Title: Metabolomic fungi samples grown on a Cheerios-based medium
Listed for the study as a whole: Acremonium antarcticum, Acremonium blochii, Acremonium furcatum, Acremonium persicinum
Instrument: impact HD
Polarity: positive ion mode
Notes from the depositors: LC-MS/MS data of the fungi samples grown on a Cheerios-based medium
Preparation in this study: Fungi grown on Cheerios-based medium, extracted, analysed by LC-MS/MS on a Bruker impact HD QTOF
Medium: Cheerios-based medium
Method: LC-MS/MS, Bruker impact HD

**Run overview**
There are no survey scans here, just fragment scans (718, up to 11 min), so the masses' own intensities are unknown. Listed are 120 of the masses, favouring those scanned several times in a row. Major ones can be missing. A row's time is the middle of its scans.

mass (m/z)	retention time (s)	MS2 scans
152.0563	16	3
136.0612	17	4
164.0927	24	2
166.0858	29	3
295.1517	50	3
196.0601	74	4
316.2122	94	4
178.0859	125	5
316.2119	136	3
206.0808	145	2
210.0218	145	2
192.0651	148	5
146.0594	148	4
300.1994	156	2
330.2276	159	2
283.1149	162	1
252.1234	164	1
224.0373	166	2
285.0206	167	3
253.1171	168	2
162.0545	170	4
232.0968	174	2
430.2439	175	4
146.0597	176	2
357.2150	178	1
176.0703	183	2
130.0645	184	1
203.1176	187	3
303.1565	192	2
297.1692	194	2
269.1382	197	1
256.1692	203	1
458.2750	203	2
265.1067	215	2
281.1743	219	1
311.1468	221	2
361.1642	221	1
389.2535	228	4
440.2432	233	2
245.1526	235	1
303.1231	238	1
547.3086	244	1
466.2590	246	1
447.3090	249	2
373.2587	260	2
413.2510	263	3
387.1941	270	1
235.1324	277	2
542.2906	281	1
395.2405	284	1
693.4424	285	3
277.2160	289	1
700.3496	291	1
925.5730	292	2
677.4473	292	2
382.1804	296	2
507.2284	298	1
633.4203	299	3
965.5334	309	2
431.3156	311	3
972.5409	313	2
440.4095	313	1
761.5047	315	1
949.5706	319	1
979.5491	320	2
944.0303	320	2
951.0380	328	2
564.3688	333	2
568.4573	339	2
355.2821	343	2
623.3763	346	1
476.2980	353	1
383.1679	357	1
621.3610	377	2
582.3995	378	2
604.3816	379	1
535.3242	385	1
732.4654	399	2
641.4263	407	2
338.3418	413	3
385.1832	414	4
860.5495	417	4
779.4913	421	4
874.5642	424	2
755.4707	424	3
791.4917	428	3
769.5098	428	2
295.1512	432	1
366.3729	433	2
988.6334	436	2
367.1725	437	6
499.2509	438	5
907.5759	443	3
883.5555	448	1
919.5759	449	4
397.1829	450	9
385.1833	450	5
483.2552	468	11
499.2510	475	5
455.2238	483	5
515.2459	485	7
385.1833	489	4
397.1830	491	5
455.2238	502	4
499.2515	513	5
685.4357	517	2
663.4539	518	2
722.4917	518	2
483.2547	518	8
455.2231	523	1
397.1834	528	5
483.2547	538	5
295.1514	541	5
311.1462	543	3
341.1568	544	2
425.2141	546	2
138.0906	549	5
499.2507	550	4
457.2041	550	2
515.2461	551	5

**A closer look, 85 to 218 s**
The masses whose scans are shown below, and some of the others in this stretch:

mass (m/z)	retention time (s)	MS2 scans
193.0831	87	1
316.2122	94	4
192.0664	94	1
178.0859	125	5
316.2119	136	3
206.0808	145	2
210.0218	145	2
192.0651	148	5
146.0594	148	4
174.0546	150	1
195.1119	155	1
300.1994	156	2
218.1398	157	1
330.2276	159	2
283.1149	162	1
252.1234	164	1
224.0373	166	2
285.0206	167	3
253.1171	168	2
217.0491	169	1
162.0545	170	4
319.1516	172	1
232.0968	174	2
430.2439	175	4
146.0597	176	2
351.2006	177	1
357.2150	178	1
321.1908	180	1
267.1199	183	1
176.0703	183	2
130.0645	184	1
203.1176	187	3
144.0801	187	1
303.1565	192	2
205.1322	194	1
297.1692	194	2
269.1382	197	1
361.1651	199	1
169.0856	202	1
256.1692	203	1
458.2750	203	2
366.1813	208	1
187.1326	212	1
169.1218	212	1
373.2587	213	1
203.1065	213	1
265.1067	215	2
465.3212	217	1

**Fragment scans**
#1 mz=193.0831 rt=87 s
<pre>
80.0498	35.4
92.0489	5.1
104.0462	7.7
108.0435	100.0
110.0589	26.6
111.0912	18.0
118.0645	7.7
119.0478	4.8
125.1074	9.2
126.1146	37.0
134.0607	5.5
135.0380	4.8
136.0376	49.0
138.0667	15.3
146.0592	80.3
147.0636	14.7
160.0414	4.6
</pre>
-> Ranked ion formulas (unconfirmed): C7H9N6O+, score 0.20. By mass alone: 111.0912 C6H11N2+.

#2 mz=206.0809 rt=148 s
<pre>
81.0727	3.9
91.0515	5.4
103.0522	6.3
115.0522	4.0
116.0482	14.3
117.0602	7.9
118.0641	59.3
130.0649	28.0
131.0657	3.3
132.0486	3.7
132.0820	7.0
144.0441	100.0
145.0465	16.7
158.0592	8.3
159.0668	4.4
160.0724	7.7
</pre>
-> Tentatively 1-(3-indolyl)-2R,3-dihydroxypropan-1-one, O=C(c1c[nH]c2ccccc12)C(O)CO (C11H11NO3, [M+H]+).
Peaks:
  103.0522: C8H7+
  116.0482: C8H6N+
  118.0641: C8H8N+
  130.0649: C9H8N+
  144.0441: C9H6NO+
  158.0592: C10H8NO+
Chance of each structure for C11H11NO3 [M+H]+:
  0.65 1-(3-indolyl)-2R,3-dihydroxypropan-1-one, O=C(c1c[nH]c2ccccc12)C(O)CO
  0.35 other

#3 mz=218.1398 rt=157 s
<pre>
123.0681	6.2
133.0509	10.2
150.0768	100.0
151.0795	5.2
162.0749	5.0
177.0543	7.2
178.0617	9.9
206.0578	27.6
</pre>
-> Tentative composition C11H16N5+. This scan alone may not settle the call.
Peaks:
  133.0509: C6H5N4+
  150.0768: C6H8N5+
Chance of each structure for C11H15N5 [M+H]+:
  0.19 N6-Cyclopentyl-9-methyladenine, Cn1cnc2c(NC3CCCC3)ncnc21
  0.81 other

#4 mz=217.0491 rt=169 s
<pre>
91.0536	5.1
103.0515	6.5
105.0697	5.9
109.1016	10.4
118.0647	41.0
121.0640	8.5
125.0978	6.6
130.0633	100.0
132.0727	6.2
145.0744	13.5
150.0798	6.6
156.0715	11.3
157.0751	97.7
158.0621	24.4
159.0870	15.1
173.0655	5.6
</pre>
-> Tentative composition C12H9O4+. Another ion of the same compound would help confirm this. Some main peaks are unassigned, so the spectrum may be mixed.

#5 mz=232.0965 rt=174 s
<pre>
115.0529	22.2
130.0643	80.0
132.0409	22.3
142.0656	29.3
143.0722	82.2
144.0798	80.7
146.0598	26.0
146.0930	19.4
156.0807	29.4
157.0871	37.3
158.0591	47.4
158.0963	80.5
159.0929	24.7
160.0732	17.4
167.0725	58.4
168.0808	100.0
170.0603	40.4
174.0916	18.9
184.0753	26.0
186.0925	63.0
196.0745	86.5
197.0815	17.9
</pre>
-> Likely formula C13H13NO3 ([M+H]+, ion C13H14NO3+).
Peaks:
  115.0529: C9H7+
  130.0643: C9H8N+
  142.0656: C10H8N+
  144.0798: C10H10N+
  146.0598: C9H8NO+
  156.0807: C11H10N+
  158.0591: C10H8NO+
  158.0963: C11H12N+
  168.0808: C12H10N+
  170.0603: C11H8NO+
  174.0916: C11H12NO+
  184.0753: C12H10NO+
  196.0745: C13H10NO+

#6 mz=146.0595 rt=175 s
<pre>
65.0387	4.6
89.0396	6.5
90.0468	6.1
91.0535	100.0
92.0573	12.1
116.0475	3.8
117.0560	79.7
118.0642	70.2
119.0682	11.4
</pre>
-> Ion formula C9H8NO+; adduct and structure open.
Peaks:
  65.0387: C5H5+
  89.0396: C7H5+
  91.0535: C7H7+
  118.0642: C8H8N+

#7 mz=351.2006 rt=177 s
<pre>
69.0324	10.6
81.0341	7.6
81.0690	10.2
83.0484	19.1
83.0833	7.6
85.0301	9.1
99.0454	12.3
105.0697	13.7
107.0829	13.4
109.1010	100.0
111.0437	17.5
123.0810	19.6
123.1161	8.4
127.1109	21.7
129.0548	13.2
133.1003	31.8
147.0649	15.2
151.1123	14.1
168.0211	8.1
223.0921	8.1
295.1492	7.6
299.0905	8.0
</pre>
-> Likely formula C16H30O8 ([M+H]+, ion C16H31O8+).
Peaks:
  69.0324: C4H5O+
  81.0341: C5H5O+
  81.0690: C6H9+
  83.0484: C5H7O+
  105.0697: C8H9+
  109.1010: C8H13+
  111.0437: C6H7O2+
  123.1161: C9H15+
  127.1109: C8H15O+
  129.0548: C6H9O3+
  133.1003: C10H13+
  147.0649: C6H11O4+
  151.1123: C10H15O+

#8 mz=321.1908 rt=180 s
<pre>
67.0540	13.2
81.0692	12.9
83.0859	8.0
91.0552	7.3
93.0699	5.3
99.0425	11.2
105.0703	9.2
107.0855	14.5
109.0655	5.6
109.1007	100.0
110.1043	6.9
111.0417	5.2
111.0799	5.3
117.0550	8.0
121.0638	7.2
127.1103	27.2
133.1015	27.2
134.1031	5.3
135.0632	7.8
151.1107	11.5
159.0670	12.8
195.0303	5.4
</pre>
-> Ranked ion formulas (unconfirmed): C15H29O7+, score 0.65; C16H25N4O3+, score 0.12. Top candidate: [M+H]+ of C15H28O7. Assuming C15H29O7+: peaks explained: 151.1107 C10H15O+, 135.0632 C5H11O4+, 133.1015 C10H13+, 127.1103 C8H15O+, 121.0638 C8H9O+, 117.0550 C5H9O3+, 111.0799 C7H11O+, 109.1007 C8H13+, 109.0655 C7H9O+, 107.0855 C8H11+, 105.0703 C8H9+, 99.0425 C5H7O2+, 93.0699 C7H9+, 91.0552 C7H7+, 83.0859 C6H11+, 81.0692 C6H9+, 67.0540 C5H7+.

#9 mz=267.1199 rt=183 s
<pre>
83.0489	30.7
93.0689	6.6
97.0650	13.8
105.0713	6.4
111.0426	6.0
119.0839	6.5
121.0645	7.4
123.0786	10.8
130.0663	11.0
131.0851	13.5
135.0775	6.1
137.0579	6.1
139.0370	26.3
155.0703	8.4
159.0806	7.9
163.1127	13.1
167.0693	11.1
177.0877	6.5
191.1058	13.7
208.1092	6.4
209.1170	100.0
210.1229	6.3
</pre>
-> Tentative composition C14H19O5+. This scan alone may not settle the call.
Peaks:
  83.0489: C5H7O+
  93.0689: C7H9+
  97.0650: C6H9O+
  111.0426: C6H7O2+
  119.0839: C9H11+
  121.0645: C8H9O+
  131.0851: C10H11+
  139.0370: C7H7O3+
  155.0703: C8H11O3+
  159.0806: C11H11O+
  163.1127: C11H15O+
  167.0693: C9H11O3+
  191.1058: C12H15O2+
  209.1170: C12H17O3+

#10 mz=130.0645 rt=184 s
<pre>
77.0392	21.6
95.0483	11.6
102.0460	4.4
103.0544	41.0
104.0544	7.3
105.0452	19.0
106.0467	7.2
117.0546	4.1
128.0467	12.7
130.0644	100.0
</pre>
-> Ion formula C9H8N+; adduct and structure open. Possibly formed in the source.
Peaks:
  77.0392: C6H5+
  103.0544: C8H7+
  130.0644: precursor

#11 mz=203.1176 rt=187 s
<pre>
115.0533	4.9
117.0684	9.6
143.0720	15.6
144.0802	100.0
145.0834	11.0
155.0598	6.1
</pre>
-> C12H14N2O, seen as [M+H]+. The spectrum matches N-Acetyltryptamine, CC(=O)NCCc1c[nH]c2ccccc12 (MSI level 2).
Peaks:
  115.0533: C9H7+
  117.0684: C9H9+
  144.0802: C10H10N+ from *CCc1c[nH]c2ccccc12
  155.0598: C10H7N2+

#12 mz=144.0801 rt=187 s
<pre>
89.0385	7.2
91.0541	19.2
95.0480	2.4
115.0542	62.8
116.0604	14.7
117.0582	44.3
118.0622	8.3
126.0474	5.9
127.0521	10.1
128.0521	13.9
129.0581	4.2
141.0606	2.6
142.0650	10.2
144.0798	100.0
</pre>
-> Ion formula C10H10N+; adduct and structure open. Possibly formed in the source.
Peaks:
  89.0385: C7H5+
  91.0541: C7H7+
  115.0542: C9H7+
  127.0521: C10H7+
  144.0798: precursor

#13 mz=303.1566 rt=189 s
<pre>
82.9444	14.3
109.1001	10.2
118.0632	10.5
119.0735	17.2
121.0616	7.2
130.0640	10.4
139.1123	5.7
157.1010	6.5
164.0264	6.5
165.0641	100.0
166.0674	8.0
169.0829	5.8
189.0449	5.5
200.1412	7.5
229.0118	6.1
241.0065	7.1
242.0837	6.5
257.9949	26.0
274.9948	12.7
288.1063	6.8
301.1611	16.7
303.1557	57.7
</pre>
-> Tentative composition C18H23O4+. This scan alone may not settle the call. Some main peaks are unassigned, so the spectrum may be mixed.

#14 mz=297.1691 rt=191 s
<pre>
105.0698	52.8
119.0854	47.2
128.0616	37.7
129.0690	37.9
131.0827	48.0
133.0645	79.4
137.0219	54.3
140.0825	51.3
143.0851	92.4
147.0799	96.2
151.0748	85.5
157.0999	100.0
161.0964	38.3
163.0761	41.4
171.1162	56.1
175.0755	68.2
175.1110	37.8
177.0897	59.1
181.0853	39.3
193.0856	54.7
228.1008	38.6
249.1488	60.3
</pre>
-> Likely formula C16H24O5 ([M+H]+, ion C16H25O5+).
Peaks:
  105.0698: C8H9+
  119.0854: C9H11+
  129.0690: C10H9+
  133.0645: C9H9O+
  137.0219: C7H5O3+
  143.0851: C11H11+
  147.0799: C10H11O+
  151.0748: C9H11O2+
  157.0999: C12H13+
  161.0964: C11H13O+
  163.0761: C10H11O2+
  171.1162: C13H15+
  175.1110: C12H15O+
  177.0897: C11H13O2+
  181.0853: C10H13O3+
  193.0856: C11H13O3+
  249.1488: C15H21O3+

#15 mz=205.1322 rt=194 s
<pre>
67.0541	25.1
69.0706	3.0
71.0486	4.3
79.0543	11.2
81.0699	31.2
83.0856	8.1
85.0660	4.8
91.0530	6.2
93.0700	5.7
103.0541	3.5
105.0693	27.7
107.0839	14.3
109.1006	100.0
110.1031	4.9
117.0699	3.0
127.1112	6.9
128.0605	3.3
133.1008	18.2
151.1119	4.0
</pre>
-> Tentative composition C10H18N2NaO+. Another ion of the same compound would help confirm this.
Peaks:
  67.0541: C5H7+
  71.0486: C4H7O+
  79.0543: C6H7+
  81.0699: C6H9+
  83.0856: C6H11+
  85.0660: C5H9O+
  93.0700: C7H9+
  105.0693: C8H9+
  109.1006: C8H13+
  127.1112: C8H15O+
  133.1008: C10H13+

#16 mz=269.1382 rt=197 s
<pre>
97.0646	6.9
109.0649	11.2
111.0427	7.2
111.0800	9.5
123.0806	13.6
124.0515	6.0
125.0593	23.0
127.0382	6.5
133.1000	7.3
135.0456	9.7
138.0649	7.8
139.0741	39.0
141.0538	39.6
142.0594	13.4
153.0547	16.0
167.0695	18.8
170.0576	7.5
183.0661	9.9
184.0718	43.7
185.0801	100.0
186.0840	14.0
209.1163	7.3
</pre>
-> Ranked ion formulas (unconfirmed): C14H21O5+, score 0.67. Assuming C14H21O5+: fragment formulas: 209.1163 C12H17O3+, 185.0801 C9H13O4+, 183.0661 C9H11O4+, 167.0695 C9H11O3+, 153.0547 C8H9O3+, 141.0538 C7H9O3+, 139.0741 C8H11O2+, 133.1000 C10H13+, 127.0382 C6H7O3+, 125.0593 C7H9O2+, 111.0800 C7H11O+, 111.0427 C6H7O2+, 109.0649 C7H9O+, 97.0646 C6H9O+.

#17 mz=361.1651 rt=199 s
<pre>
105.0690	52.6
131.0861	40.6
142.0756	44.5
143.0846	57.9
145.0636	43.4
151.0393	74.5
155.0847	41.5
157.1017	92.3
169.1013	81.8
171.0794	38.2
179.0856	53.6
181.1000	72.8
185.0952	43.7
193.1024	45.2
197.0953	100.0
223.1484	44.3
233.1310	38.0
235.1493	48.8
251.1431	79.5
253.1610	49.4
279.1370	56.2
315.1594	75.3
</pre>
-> Likely formula C20H24O6 ([M+H]+, ion C20H25O6+).
Peaks:
  105.0690: C8H9+
  131.0861: C10H11+
  143.0846: C11H11+
  145.0636: C10H9O+
  151.0393: C8H7O3+
  155.0847: C12H11+
  157.1017: C12H13+
  169.1013: C13H13+
  171.0794: C12H11O+
  179.0856: C14H11+
  181.1000: C14H13+
  185.0952: C13H13O+
  197.0953: C14H13O+
  223.1484: C17H19+
  233.1310: C18H17+
  235.1493: C18H19+
  251.1431: C18H19O+
  279.1370: C19H19O2+
  315.1594: C19H23O4+

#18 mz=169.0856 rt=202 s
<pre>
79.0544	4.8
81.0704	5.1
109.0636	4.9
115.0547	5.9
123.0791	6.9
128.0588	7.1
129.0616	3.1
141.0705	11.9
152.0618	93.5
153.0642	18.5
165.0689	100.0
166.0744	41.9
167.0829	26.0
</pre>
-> Ion formula C9H13O3+; adduct and structure open. This scan alone may not settle the call. Some main peaks are unassigned, so the spectrum may be mixed.

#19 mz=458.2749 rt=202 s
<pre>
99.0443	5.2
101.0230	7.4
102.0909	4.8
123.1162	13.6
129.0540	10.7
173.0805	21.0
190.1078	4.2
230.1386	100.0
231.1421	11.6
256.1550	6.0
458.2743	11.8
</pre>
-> Likely formula C23H39NO8 ([M+H]+, ion C23H40NO8+). Likely class: Carboxylic acids and derivatives.
Peaks:
  99.0443: C5H7O2+
  101.0230: C4H5O3+
  102.0909: C5H12NO+
  123.1162: C9H15+
  129.0540: C6H9O3+
  173.0805: C8H13O4+
  190.1078: C8H16NO4+
  230.1386: C11H20NO4+
  256.1550: C13H22NO4+
  458.2743: precursor
Chance of each structure for C23H39NO8 [M+H]+:
  0.22 CCOC(=O)CCC(=O)OCCN1C(C)(C)CC(OC(=O)CCC(=O)OCC)CC1(C)C (in silico)
  0.78 other

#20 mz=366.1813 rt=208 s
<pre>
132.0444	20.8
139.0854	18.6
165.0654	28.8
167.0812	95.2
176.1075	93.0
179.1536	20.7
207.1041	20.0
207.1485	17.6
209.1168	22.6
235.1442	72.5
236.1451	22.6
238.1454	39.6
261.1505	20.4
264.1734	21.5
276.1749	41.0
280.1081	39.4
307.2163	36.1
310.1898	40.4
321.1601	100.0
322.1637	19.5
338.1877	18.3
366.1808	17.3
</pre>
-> Level 3: C21H23N3O3 | [M+H]+ | Brevianamide A or isomer | CC1(C)C2CC34CCCN3C(=O)C2(CC12Nc1ccccc1C2=O)NC4=O.
Peaks:
  132.0444: C8H6NO+
  139.0854: C7H11N2O+
  165.0654: C8H9N2O2+
  167.0812: C8H11N2O2+
  176.1075: C11H14NO+
  179.1536: C11H19N2+
  207.1485: C12H19N2O+
  235.1442: C13H19N2O2+
  310.1898: C19H24N3O+
  321.1601: C20H21N2O2+
  338.1877: C20H24N3O2+
  366.1808: precursor

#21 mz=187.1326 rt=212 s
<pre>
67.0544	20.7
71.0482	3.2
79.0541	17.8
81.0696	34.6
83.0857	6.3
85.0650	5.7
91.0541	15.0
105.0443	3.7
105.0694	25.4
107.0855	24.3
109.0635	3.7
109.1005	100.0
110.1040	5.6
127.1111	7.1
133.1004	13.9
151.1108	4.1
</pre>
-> Likely formula C10H18O3 ([M+H]+, ion C10H19O3+).
Peaks:
  67.0544: C5H7+
  79.0541: C6H7+
  81.0696: C6H9+
  83.0857: C6H11+
  85.0650: C5H9O+
  91.0541: C7H7+
  105.0694: C8H9+
  107.0855: C8H11+
  109.1005: C8H13+
  127.1111: C8H15O+
  133.1004: C10H13+
  151.1108: C10H15O+

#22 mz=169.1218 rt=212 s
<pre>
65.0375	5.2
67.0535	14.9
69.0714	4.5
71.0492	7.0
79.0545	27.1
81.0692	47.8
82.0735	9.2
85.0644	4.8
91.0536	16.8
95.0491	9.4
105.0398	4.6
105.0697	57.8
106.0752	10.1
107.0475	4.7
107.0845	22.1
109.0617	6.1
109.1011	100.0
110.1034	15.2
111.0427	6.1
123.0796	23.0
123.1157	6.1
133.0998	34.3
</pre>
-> Appears at about the same time as scan 21, and the two masses fit one molecule, C10H18O3, as [M+H]+ there and [M+H-H2O]+ here. That would make the ion C10H17O2+.
Peaks:
  65.0375: C5H5+
  67.0535: C5H7+
  71.0492: C4H7O+
  79.0545: C6H7+
  81.0692: C6H9+
  85.0644: C5H9O+
  91.0536: C7H7+
  95.0491: C6H7O+
  105.0697: C8H9+
  107.0475: C7H7O+
  107.0845: C8H11+
  109.1011: C8H13+
  111.0427: C6H7O2+
  123.1157: C9H15+
  133.0998: C10H13+

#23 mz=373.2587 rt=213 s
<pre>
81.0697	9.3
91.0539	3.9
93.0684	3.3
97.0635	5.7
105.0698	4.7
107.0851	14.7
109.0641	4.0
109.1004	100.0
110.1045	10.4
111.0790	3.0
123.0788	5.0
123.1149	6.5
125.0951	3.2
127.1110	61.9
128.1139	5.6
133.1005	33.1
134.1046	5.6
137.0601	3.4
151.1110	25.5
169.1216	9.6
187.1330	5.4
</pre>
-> Elutes with scan 21, and together they fit one molecule, C10H18O3, as [M+H]+ there and [2M+H]+ here. So this ion is probably C20H37O6+.
Peaks:
  81.0697: C6H9+
  97.0635: C6H9O+
  105.0698: C8H9+
  107.0851: C8H11+
  109.0641: C7H9O+
  109.1004: C8H13+
  123.1149: C9H15+
  127.1110: C8H15O+
  133.1005: C10H13+
  151.1110: C10H15O+
  169.1216: C10H17O2+
  187.1330: C10H19O3+
Chance of each structure:
  0.09 verbalactone, CCCCCC1CC(O)CC(=O)OC(CCCCC)CC(O)CC(=O)O1 as [M+H]+
  0.04 4-Hydroxy-10-methyl-2-oxecanone, CC1CCCCCC(O)CC(=O)O1 as [2M+H]+
  0.04 4-hydroxy-6-(3-methylbutyl)oxan-2-one, CC(C)CCC1CC(O)CC(=O)O1 as [2M+H]+
  0.03 4-hydroxy-6-pentyloxan-2-one, CCCCCC1CC(O)CC(=O)O1 as [2M+H]+
  0.80 other

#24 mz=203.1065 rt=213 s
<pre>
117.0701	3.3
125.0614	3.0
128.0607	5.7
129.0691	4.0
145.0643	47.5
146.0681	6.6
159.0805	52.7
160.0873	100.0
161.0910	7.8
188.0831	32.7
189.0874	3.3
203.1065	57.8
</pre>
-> Ion formula C13H15O2+; adduct and structure open.
Peaks:
  129.0691: C10H9+
  145.0643: C10H9O+
  159.0805: C11H11O+
  203.1065: precursor

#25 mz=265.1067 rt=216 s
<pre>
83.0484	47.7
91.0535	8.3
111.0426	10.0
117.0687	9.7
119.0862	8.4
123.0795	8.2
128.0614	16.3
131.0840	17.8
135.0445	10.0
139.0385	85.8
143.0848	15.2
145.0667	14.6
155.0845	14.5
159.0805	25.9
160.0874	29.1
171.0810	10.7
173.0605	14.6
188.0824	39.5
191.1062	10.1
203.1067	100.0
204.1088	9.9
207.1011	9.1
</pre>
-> Ion formula C14H17O5+; adduct and structure open.
Peaks:
  83.0484: C5H7O+
  91.0535: C7H7+
  111.0426: C6H7O2+
  117.0687: C9H9+
  119.0862: C9H11+
  131.0840: C10H11+
  135.0445: C8H7O2+
  139.0385: C7H7O3+
  143.0848: C11H11+
  155.0845: C12H11+
  159.0805: C11H11O+
  171.0810: C12H11O+
  173.0605: C11H9O2+
  191.1062: C12H15O2+
  203.1067: C13H15O2+
  207.1011: C12H15O3+

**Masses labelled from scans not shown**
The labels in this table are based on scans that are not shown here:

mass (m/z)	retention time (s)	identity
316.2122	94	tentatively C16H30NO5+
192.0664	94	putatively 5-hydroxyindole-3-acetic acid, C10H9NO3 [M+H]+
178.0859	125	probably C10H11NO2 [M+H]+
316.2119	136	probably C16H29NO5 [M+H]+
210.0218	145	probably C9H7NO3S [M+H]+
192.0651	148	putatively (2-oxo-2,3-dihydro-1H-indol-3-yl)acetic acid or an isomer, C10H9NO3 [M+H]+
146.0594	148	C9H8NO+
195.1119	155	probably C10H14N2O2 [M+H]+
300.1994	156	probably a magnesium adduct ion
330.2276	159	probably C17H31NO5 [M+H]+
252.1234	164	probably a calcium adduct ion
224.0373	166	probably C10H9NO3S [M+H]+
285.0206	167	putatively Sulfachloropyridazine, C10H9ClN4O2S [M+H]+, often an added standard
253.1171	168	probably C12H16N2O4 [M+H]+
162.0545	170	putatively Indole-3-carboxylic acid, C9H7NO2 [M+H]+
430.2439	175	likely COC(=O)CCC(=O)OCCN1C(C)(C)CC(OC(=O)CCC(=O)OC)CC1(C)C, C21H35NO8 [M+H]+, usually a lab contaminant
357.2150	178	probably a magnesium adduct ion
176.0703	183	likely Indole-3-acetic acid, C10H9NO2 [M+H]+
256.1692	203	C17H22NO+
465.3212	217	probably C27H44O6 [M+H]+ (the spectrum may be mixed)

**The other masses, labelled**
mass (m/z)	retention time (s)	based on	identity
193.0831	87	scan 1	unassigned
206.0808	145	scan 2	tentatively 1-(3-indolyl)-2R,3-dihydroxypropan-1-one, C11H11NO3 [M+H]+
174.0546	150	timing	probably [M+H-H2O]+ of the molecule that gives 192.0651 (putatively (2-oxo-2,3-dihydro-1H-indol-3-yl)acetic acid or an isomer)
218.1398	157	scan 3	tentatively C11H16N5+
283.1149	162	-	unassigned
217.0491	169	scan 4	tentatively C12H9O4+ (the spectrum may be mixed)
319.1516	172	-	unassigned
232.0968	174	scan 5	probably C13H13NO3 [M+H]+
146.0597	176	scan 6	C9H8NO+
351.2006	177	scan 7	probably C16H30O8 [M+H]+
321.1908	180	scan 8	unassigned
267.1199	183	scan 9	tentatively C14H19O5+
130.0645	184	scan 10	probably C9H8N+
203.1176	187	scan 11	putatively N-Acetyltryptamine, C12H14N2O [M+H]+
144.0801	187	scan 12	C10H10N+
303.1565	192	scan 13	tentatively C18H23O4+ (the spectrum may be mixed)
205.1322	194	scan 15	tentatively C10H18N2NaO+
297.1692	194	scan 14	probably C16H24O5 [M+H]+
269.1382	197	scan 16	unassigned
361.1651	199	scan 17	probably C20H24O6 [M+H]+
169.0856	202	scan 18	probably C9H13O3+ (the spectrum may be mixed)
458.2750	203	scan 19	probably C23H39NO8 [M+H]+
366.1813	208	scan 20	tentatively Brevianamide A or an isomer, C21H23N3O3 [M+H]+
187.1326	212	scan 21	probably C10H18O3 [M+H]+
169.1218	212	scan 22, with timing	probably [M+H-H2O]+ of the molecule that gives 187.1326 (C10H18O3)
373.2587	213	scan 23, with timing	probably [2M+H]+ of the molecule that gives 187.1326 (C10H18O3)
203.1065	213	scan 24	C13H15O2+
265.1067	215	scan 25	C14H17O5+

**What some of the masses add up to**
- At 148 s, 2 masses probably come from one molecule, putatively (2-oxo-2,3-dihydro-1H-indol-3-yl)acetic acid or an isomer (C10H9NO3): 192.0651 [M+H]+ and 174.0546 [M+H-H2O]+.
- At 212 s, 3 masses probably come from one molecule, C10H18O3: 187.1326 [M+H]+, 169.1218 [M+H-H2O]+ and 373.2587 [2M+H]+.